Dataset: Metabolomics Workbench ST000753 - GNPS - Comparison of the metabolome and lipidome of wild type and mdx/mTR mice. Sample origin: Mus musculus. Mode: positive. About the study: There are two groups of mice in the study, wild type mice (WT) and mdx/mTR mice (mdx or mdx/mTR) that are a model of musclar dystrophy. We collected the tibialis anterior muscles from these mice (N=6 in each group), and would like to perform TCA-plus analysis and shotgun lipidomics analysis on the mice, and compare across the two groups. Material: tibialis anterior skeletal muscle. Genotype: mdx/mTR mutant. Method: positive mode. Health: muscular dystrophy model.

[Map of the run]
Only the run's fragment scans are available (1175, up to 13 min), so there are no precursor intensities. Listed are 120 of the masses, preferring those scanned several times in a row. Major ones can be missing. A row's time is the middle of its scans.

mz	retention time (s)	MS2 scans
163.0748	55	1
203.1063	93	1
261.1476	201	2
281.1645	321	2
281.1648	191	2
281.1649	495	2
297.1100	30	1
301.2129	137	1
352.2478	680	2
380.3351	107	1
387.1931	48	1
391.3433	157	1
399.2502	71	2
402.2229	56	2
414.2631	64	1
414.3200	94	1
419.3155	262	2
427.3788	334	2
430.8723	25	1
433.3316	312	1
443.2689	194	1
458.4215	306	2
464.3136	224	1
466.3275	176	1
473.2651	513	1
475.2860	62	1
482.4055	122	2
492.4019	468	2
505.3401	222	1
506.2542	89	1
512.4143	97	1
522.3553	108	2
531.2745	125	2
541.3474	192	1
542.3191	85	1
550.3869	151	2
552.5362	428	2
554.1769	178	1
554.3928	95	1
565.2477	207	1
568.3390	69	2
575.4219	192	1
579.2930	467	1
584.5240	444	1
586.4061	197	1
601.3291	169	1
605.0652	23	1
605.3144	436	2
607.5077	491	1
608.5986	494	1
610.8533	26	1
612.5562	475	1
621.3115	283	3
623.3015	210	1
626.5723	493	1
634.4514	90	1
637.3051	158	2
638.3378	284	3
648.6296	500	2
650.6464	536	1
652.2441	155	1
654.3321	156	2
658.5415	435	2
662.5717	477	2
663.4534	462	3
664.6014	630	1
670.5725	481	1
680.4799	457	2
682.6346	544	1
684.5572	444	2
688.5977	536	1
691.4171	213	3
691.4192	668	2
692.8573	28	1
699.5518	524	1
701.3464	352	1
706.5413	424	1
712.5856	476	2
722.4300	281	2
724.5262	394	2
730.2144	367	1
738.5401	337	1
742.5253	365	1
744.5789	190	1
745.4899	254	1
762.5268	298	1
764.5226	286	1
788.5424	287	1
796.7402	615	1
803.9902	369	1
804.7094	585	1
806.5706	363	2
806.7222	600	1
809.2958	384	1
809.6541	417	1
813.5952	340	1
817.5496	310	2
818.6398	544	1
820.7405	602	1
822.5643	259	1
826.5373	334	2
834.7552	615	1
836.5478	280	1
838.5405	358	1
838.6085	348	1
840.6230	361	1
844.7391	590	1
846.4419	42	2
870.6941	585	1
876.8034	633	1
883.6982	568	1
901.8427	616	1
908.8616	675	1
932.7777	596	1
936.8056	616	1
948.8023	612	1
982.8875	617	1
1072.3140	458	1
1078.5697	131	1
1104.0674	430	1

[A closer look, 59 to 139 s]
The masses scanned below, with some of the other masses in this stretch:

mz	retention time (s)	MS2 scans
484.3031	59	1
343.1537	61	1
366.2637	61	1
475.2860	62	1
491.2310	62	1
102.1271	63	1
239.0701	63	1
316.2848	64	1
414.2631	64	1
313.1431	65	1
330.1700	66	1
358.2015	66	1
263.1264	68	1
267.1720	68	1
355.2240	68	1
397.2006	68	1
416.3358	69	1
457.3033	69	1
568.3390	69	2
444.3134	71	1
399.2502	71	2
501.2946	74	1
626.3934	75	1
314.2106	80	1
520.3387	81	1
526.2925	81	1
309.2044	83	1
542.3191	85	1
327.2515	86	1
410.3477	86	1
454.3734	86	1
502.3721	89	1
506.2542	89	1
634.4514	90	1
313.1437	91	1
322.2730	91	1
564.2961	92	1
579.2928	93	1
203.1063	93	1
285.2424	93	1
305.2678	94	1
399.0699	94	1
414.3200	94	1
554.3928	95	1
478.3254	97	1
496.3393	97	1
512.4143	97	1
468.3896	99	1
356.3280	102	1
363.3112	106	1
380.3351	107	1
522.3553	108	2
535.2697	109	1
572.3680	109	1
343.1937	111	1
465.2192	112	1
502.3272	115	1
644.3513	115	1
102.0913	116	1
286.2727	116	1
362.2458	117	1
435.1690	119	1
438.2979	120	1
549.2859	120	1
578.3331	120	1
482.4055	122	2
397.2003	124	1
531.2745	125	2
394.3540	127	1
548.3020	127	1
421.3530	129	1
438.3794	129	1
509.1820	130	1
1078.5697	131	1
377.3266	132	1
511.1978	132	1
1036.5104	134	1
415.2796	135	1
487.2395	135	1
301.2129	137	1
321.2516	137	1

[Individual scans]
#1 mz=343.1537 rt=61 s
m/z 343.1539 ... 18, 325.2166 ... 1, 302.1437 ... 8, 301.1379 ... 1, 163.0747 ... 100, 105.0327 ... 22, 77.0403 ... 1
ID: [M+H]+ of C20H22O5; best candidate, uncertain: Di(propylene glycol) dibenzoate, CC(COCC(C)OC(=O)c1ccccc1)OC(=O)c1ccccc1. Likely class: Benzene and substituted derivatives.
Structure candidates for C20H22O5 [M+H]+, most likely first: Di(propylene glycol) dibenzoate, CC(COCC(C)OC(=O)c1ccccc1)OC(=O)c1ccccc1 0.69; 2-(2-benzoyloxypropoxy)propyl benzoate, CC(COC(=O)c1ccccc1)OCC(C)OC(=O)c1ccccc1 0.09; 3-(3-benzoyloxypropoxy)propyl benzoate, O=C(OCCCOCCCOC(=O)c1ccccc1)c1ccccc1 0.08; 2-(1-benzoyloxypropan-2-yloxy)propyl benzoate, CC(COC(=O)c1ccccc1)OC(C)COC(=O)c1ccccc1 0.08; none of these 0.06
Peak formulas, by exact mass: 343.1539: C20H23O5+ precursor; 163.0747: C10H11O2+; 105.0327: C7H5O+

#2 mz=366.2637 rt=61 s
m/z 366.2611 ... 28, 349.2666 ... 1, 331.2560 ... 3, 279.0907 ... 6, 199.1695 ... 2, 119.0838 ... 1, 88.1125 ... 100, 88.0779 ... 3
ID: Ion formula probably C21H36NO4+.
Structure candidates for C21H35NO4 [M+H]+, most likely first: CCCCCCCCCCCCNC(Cc1ccc(O)c(O)c1)C(=O)O 0.07; none of these 0.93
Peak formulas, by exact mass: 366.2611: C21H36NO4+ precursor; 88.1125: C5H14N+

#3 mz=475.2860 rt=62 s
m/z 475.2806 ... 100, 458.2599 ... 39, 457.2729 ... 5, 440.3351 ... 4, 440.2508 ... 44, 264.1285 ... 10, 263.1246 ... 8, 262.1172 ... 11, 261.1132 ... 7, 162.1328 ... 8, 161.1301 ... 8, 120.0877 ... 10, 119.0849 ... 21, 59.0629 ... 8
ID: Precursor loses NH3 to 458.2599, H2O + NH3 to 440.2508. Low-mass fragments fit 119.0849 C9H11+.

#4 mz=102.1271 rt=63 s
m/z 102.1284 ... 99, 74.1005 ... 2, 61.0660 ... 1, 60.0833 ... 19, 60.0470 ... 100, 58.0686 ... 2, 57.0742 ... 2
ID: Ion formula probably C6H16N+.

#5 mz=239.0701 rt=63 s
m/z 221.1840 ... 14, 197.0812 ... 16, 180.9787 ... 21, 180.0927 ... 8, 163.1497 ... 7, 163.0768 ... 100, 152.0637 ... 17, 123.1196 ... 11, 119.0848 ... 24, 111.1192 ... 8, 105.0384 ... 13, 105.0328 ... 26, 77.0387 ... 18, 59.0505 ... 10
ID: Ion formula probably C15H11O3+. The call may need more than this one scan.

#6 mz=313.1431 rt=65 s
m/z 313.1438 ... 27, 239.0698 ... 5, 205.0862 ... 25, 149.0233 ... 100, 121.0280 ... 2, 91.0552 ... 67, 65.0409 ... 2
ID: [M+H]+ of C19H20O4; probably Benzyl butyl phthalate, CCCCOC(=O)c1ccccc1C(=O)OCc1ccccc1 or a near isomer.
Structure candidates for C19H20O4 [M+H]+, most likely first: Benzyl butyl phthalate, CCCCOC(=O)c1ccccc1C(=O)OCc1ccccc1 0.45; none of these 0.55
Peak formulas, by exact mass: 313.1438: C19H21O4+ precursor; 239.0698: C15H11O3+; 205.0862: C12H13O3+; 149.0233: C8H5O3+; 91.0552: C7H7+

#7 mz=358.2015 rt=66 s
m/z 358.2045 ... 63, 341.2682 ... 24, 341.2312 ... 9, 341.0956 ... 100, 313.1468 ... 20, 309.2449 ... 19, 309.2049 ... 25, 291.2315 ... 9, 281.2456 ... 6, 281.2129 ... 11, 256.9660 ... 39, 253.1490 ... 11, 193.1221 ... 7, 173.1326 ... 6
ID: Low-mass fragments fit 173.1326 C13H17+.

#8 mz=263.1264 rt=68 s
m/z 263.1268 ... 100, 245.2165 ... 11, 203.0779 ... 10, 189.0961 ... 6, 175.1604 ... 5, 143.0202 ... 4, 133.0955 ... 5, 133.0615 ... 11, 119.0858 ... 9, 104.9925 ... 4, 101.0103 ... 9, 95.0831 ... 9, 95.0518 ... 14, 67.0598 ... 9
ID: Ion formula probably C15H19O4+. This scan alone may not settle the call.

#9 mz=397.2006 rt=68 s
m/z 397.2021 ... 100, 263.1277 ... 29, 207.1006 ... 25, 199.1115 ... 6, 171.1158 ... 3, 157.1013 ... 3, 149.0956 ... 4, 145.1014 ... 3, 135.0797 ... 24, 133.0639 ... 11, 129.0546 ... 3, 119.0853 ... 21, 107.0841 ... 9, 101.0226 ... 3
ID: Ion formula probably C24H29O5+.
Structure candidates for C24H30O6 [M+H-H2O]+, most likely first: Dimethyldibenzylidene sorbitol, Cc1ccc(C2OC3COC(c4ccc(C)c(C)c4)OC3C(C(O)CO)O2)cc1C 0.10; Cc1cc(C)cc(C2OC3COC(c4cc(C)cc(C)c4)OC3C(C(O)CO)O2)c1 0.03; none of these 0.87
Peak formulas, by exact mass: 397.2021: C24H29O5+ precursor; 263.1277: C15H19O4+; 207.1006: C12H15O3+; 199.1115: C14H15O+; 171.1158: C13H15+; 157.1013: C12H13+; 149.0956: C10H13O+; 145.1014: C11H13+; 135.0797: C9H11O+; 133.0639: C9H9O+; 129.0546: C6H9O3+; 119.0853: C9H11+; 101.0226: C4H5O3+

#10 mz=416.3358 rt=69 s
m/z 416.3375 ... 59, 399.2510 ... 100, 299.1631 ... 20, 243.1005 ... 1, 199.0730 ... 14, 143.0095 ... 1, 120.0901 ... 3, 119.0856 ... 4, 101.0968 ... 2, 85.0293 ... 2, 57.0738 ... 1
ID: Ion formula probably C23H46NO5+. Some main peaks are unassigned, so the spectrum may be mixed.

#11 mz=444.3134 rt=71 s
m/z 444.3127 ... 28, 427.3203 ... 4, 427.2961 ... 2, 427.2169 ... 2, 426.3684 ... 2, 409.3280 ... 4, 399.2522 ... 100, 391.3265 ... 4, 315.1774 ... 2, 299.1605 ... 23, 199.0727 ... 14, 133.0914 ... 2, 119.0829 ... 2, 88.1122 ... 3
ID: Formula candidates: C27H42NO4+, score 0.09.

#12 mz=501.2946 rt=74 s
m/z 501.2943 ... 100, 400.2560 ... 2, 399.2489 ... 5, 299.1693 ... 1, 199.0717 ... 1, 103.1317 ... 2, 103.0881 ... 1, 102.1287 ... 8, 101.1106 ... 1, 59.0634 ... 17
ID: Ion formula probably C24H47NaO7P+. Another ion of the same compound would help confirm this.

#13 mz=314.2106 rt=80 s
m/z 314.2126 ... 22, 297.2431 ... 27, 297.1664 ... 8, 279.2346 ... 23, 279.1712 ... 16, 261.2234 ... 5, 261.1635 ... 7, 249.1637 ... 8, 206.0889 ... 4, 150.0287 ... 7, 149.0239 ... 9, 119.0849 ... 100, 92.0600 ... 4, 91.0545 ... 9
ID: Low-mass fragments fit 119.0849 C9H11+, 91.0545 C7H7+. Formula candidates: C20H28NO2+, score 0.28.

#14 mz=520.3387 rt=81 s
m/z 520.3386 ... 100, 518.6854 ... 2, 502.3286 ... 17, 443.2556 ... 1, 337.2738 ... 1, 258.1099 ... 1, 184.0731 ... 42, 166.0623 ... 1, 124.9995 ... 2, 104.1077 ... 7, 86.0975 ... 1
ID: lysophosphatidylcholine; LPC 18:2; C26H50NO7P; [M+H]+.
Peak formulas, by exact mass: 520.3386: C26H51NO7P+ precursor; 502.3286: C26H49NO6P+; 184.0731: C5H15NO4P+; 124.9995: C2H6O4P+; 104.1077: C5H14NO+

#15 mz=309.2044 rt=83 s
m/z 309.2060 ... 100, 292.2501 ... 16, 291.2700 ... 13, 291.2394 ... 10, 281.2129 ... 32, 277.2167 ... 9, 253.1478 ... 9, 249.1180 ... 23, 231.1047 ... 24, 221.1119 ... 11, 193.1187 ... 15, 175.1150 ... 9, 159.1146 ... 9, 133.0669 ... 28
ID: Ion formula probably C18H29O4+. This scan alone may not settle the call.

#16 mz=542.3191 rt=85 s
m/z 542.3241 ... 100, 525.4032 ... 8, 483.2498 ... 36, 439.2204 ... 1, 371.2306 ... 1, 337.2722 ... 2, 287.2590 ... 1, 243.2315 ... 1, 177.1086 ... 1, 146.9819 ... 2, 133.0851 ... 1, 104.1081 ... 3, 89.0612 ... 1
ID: Comes out with scan 14, and together they fit one molecule, C26H50NO7P, as [M+H]+ there and [M+Na]+ here. The ion is then C26H50NNaO7P+.
Peak formulas, by exact mass: 542.3241: C26H50NNaO7P+ precursor; 483.2498: C23H41NaO7P+; 146.9819: C2H5NaO4P+; 104.1081: C5H14NO+

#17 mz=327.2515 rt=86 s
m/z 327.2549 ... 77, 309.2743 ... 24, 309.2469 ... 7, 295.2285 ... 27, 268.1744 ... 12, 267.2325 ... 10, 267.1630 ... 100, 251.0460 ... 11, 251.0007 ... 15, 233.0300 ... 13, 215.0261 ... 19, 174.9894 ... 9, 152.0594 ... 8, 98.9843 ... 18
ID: Ion formula probably C19H35O4+. The call may need more than this one scan.

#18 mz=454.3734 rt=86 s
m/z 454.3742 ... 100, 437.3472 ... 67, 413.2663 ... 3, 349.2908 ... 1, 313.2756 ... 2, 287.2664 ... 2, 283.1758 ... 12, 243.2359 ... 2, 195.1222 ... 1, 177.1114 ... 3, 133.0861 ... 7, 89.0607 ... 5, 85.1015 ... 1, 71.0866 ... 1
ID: [M+NH4]+ of C23H48O7; a weak lead is CCCCCCCCCCCOCCOCCOCCOCCOCCOCCO or something close to it. Likely class: Organooxygen compounds.
Structure candidates for C23H48O7 [M+NH4]+, most likely first: CCCCCCCCCCCOCCOCCOCCOCCOCCOCCO 0.39; CCCCCCCCCC(C)OCCOCCOCCOCCOCCOCCO (in silico) 0.03; none of these 0.58
Peak formulas, by exact mass: 454.3742: C23H52NO7+ precursor; 437.3472: C23H49O7+; 283.1758: C12H27O7+; 177.1114: C8H17O4+; 133.0861: C6H13O3+; 89.0607: C4H9O2+

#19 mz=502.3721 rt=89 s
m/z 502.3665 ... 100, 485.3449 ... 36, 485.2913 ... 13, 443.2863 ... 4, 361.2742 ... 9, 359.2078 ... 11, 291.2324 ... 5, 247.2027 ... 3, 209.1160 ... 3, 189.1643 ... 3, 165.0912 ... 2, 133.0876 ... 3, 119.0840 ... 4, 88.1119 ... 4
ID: Precursor loses NH3 to 485.3449. Low-mass fragments fit 88.1119 C5H14N+.

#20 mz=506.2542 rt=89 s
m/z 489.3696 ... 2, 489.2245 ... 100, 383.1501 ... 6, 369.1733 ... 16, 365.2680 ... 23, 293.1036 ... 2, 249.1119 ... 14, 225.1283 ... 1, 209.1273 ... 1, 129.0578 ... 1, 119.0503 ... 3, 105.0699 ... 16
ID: Ion formula probably C30H36NO6+.
Peak formulas, by exact mass: 489.2245: C30H33O6+; 383.1501: C22H23O6+; 369.1733: C25H23NO2+•; 249.1119: C14H17O4+; 105.0699: C8H9+

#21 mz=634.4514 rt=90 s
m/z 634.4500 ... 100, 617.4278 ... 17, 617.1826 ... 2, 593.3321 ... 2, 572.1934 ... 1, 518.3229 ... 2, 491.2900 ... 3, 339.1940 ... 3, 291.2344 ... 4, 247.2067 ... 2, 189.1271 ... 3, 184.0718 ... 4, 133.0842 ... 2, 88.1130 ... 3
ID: [M+NH4]+ of C33H60O10; best candidate, uncertain: Nonoxynol-9, CCCCCCCCCc1ccc(OCCOCCOCCOCCOCCOCCOCCOCCOCCO)cc1.
Structure candidates for C33H60O10 [M+NH4]+, most likely first: Nonoxynol-9, CCCCCCCCCc1ccc(OCCOCCOCCOCCOCCOCCOCCOCCOCCO)cc1 0.58; none of these 0.42
Peak formulas, by exact mass: 634.4500: C33H64NO10+ precursor; 617.4278: C33H61O10+; 339.1940: C22H27O3+; 247.2067: C17H27O+; 189.1271: C13H17O+

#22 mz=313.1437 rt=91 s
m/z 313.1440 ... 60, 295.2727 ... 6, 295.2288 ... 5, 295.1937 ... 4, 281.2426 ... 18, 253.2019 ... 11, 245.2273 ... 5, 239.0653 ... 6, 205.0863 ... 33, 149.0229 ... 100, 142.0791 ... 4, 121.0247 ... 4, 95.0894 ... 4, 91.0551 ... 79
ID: Ion formula probably C19H21O4+. The call may need more than this one scan.
Structure candidates for C19H20O4 [M+H]+, most likely first: Benzyl butyl phthalate, CCCCOC(=O)c1ccccc1C(=O)OCc1ccccc1 0.40; none of these 0.60
Peak formulas, by exact mass: 313.1440: C19H21O4+ precursor; 205.0863: C12H13O3+; 149.0229: C8H5O3+; 91.0551: C7H7+

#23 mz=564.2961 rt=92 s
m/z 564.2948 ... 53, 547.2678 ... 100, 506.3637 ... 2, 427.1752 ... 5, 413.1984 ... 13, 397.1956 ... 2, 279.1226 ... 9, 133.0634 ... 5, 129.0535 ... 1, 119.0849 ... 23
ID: Ion formula probably C33H42NO7+.
Peak formulas, by exact mass: 564.2948: C33H42NO7+ precursor; 547.2678: C33H39O7+; 427.1752: C24H27O7+; 279.1226: C15H19O5+; 119.0849: C9H11+

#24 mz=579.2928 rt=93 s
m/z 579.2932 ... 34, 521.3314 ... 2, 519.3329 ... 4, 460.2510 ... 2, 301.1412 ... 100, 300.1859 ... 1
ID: Ion formula probably C32H44NaO8+.
Peak formulas, by exact mass: 579.2932: C32H44NaO8+ precursor; 301.1412: C16H22NaO4+

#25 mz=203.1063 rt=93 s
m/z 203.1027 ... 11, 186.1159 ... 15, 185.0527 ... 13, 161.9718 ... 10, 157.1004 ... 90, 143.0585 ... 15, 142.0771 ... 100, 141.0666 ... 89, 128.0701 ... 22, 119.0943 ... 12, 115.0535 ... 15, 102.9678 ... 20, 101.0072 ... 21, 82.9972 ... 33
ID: Ion formula probably C13H15O2+. The call may need more than this one scan.

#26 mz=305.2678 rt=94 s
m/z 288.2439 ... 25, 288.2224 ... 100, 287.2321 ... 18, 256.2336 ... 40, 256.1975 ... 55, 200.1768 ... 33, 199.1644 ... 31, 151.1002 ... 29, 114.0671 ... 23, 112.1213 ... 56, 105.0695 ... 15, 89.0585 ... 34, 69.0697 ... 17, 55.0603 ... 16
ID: Low-mass fragments fit 105.0695 C8H9+, 69.0697 C5H9+.

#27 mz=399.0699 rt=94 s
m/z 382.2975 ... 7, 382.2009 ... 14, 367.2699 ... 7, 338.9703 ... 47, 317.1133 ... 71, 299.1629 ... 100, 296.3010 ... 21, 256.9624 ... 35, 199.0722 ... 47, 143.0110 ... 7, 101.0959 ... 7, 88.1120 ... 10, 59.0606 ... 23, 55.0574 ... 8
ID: Low-mass fragments fit 88.1120 C5H14N+, 59.0606 C2H7N2+.

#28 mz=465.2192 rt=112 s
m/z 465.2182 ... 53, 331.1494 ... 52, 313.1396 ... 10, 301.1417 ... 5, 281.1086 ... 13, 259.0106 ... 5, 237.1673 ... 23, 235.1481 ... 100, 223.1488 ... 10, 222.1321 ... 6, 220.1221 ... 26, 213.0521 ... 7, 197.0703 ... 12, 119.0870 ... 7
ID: Formula candidates: C18H33N4O10+, score 0.09.

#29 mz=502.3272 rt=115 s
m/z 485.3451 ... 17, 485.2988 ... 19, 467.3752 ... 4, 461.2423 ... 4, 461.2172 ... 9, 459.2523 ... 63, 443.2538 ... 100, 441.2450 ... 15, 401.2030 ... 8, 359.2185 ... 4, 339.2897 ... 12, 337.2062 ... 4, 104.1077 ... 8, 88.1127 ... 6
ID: Probably LPC O-16:1, C24H50NO6P, as [M+Na]+.
Peak formulas, by exact mass: 485.2988: C24H47NaO6P+; 443.2538: C21H41NaO6P+; 339.2897: C21H39O3+; 104.1077: C5H14NO+; 88.1127: C5H14N+

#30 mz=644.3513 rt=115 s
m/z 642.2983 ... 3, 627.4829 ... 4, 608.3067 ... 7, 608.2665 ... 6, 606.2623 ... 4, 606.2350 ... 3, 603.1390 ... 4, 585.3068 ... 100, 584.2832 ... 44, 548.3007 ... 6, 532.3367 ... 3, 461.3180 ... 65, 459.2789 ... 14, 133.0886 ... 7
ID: A weak lead: PC 22:2;O2, C30H56NO10P, [M+Na]+. This scan alone may not settle the call.
Peak formulas, by exact mass: 585.3068: C27H49NNaO9P+•; 548.3007: C26H47NO9P+

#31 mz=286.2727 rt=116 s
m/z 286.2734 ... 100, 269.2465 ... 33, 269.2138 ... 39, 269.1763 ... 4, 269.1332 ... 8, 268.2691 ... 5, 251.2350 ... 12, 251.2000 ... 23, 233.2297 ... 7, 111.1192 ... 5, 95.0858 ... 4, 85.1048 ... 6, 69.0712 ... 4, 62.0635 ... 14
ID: Precursor loses NH3 to 269.2465, H2O + NH3 to 251.2350.

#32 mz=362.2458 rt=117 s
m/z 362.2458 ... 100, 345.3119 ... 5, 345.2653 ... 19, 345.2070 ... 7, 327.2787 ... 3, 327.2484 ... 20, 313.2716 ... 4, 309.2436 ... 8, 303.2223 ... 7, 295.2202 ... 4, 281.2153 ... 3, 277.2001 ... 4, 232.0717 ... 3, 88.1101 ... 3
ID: No confident match or formula.

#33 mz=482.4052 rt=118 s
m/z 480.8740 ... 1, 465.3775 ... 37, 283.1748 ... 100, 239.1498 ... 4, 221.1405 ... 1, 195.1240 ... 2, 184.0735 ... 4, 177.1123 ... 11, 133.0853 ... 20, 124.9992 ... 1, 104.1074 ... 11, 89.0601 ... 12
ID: Precursor loses NH3 to 465.3775. Low-mass fragments fit 104.1074 C5H14NO+, 89.0601 C4H9O2+.

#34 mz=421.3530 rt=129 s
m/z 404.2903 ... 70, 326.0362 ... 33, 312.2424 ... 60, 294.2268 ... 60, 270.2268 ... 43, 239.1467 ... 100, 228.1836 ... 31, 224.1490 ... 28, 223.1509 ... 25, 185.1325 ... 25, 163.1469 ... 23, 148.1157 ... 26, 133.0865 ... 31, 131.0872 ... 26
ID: Ion formula probably C23H49O6+. This scan alone may not settle the call.

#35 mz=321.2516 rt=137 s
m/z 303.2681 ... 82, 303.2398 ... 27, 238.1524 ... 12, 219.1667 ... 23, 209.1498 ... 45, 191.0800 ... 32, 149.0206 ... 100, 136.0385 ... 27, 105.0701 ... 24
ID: Precursor loses H2O to 303.2398. Low-mass fragments fit 105.0701 C8H9+.

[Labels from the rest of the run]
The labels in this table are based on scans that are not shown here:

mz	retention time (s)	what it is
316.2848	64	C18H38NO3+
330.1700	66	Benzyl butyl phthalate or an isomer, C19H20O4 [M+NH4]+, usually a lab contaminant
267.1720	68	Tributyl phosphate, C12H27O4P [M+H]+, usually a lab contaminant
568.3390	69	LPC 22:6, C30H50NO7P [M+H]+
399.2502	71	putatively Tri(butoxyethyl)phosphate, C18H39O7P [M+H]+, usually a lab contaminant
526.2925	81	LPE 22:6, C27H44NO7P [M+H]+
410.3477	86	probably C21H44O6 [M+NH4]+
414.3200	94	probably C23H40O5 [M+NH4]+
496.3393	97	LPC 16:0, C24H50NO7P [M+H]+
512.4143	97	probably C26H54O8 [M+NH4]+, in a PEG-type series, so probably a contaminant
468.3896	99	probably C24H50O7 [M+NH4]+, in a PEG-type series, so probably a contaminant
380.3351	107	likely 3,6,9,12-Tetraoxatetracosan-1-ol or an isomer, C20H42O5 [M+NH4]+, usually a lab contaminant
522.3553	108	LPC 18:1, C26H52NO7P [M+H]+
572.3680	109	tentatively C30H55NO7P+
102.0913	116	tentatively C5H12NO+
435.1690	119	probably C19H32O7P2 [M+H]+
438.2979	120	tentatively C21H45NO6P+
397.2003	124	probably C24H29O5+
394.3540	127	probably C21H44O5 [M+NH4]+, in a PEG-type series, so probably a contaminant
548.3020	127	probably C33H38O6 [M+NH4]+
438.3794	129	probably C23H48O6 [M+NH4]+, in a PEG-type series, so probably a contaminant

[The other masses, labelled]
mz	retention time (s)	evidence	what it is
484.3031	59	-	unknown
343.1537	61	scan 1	tentatively Di(propylene glycol) dibenzoate, C20H22O5 [M+H]+, usually a lab contaminant
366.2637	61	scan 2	tentatively C21H36NO4+
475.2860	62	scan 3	unknown
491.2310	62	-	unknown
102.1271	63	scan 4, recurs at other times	tentatively C6H16N+ (perhaps background, or a peak's tail)
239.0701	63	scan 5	tentatively C15H11O3+
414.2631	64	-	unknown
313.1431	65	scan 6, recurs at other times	likely Benzyl butyl phthalate or an isomer, C19H20O4 [M+H]+, usually a lab contaminant (perhaps background, or a peak's tail)
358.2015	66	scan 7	unknown
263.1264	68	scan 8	tentatively C15H19O4+
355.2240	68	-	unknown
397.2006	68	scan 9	tentatively C24H29O5+
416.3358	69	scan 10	tentatively C23H46NO5+ (the spectrum may be mixed)
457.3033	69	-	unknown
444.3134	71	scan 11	unknown
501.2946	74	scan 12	tentatively C24H47NaO7P+
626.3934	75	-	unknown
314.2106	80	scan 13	unknown
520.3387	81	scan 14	LPC 18:2, C26H50NO7P [M+H]+
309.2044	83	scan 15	tentatively C18H29O4+
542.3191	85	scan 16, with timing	probably [M+Na]+ of the molecule that gives 520.3387 (LPC 18:2)
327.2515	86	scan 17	tentatively C19H35O4+
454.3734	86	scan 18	tentatively CCCCCCCCCCCOCCOCCOCCOCCOCCOCCO or an isomer, C23H48O7 [M+NH4]+, usually a lab contaminant
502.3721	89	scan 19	unknown
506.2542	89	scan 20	tentatively C30H36NO6+
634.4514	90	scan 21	tentatively Nonoxynol-9, C33H60O10 [M+NH4]+, usually a lab contaminant
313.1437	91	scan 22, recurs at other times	tentatively C19H21O4+ (perhaps background, or a peak's tail)
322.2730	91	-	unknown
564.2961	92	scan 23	tentatively C33H42NO7+
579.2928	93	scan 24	tentatively C32H44NaO8+
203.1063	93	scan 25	tentatively C13H15O2+
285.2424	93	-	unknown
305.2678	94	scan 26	unknown
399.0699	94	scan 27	unknown
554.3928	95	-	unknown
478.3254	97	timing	probably [M+H-H2O]+ of the molecule that gives 496.3393 (LPC 16:0)
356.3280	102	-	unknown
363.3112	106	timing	probably [M+H]+ of the molecule that gives 380.3351 (likely 3,6,9,12-Tetraoxatetracosan-1-ol or an isomer), usually a lab contaminant
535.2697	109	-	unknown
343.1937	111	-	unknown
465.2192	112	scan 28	unknown
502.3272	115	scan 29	likely LPC O-16:1, C24H50NO6P [M+Na]+
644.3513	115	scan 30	tentatively PC 22:2;O2, C30H56NO10P [M+Na]+
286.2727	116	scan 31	unknown
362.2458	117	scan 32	unknown
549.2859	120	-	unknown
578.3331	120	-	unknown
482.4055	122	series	probably an ethoxylated polymer, one of a series with steps of C2H4O
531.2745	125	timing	probably [M+H]+ of the molecule that gives 548.3020 (C33H38O6)
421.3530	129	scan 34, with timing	probably [M+H]+ of the molecule that gives 438.3794 (C23H48O6), in a PEG-type series, so probably a contaminant
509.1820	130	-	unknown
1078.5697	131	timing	probably [2M+NH4]+ of the molecule that gives 548.3020 (C33H38O6)
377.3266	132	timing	probably [M+H]+ of the molecule that gives 394.3540 (C21H44O5), in a PEG-type series, so probably a contaminant
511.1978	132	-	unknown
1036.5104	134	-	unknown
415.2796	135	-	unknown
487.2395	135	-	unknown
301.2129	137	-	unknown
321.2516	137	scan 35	unknown

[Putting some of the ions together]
- At 81 s, 2 masses probably come from one molecule, LPC 18:2 (C26H50NO7P): 520.3387 [M+H]+ and 542.3191 [M+Na]+.
- At 97 s, 2 masses probably come from one molecule, LPC 16:0 (C24H50NO7P): 496.3393 [M+H]+ and 478.3254 [M+H-H2O]+.
- At 107 s, 2 masses probably come from one molecule, likely 3,6,9,12-Tetraoxatetracosan-1-ol or an isomer (C20H42O5), usually a lab contaminant: 380.3351 [M+NH4]+ and 363.3112 [M+H]+.
- At 127 s, 2 masses probably come from one molecule, C21H44O5, in a PEG-type series, so probably a contaminant: 394.3540 [M+NH4]+ and 377.3266 [M+H]+.
- At 127 s, 3 masses probably come from one molecule, C33H38O6: 548.3020 [M+NH4]+, 531.2745 [M+H]+ and 1078.5697 [2M+NH4]+.
- At 129 s, 2 masses probably come from one molecule, C23H48O6, in a PEG-type series, so probably a contaminant: 438.3794 [M+NH4]+ and 421.3530 [M+H]+.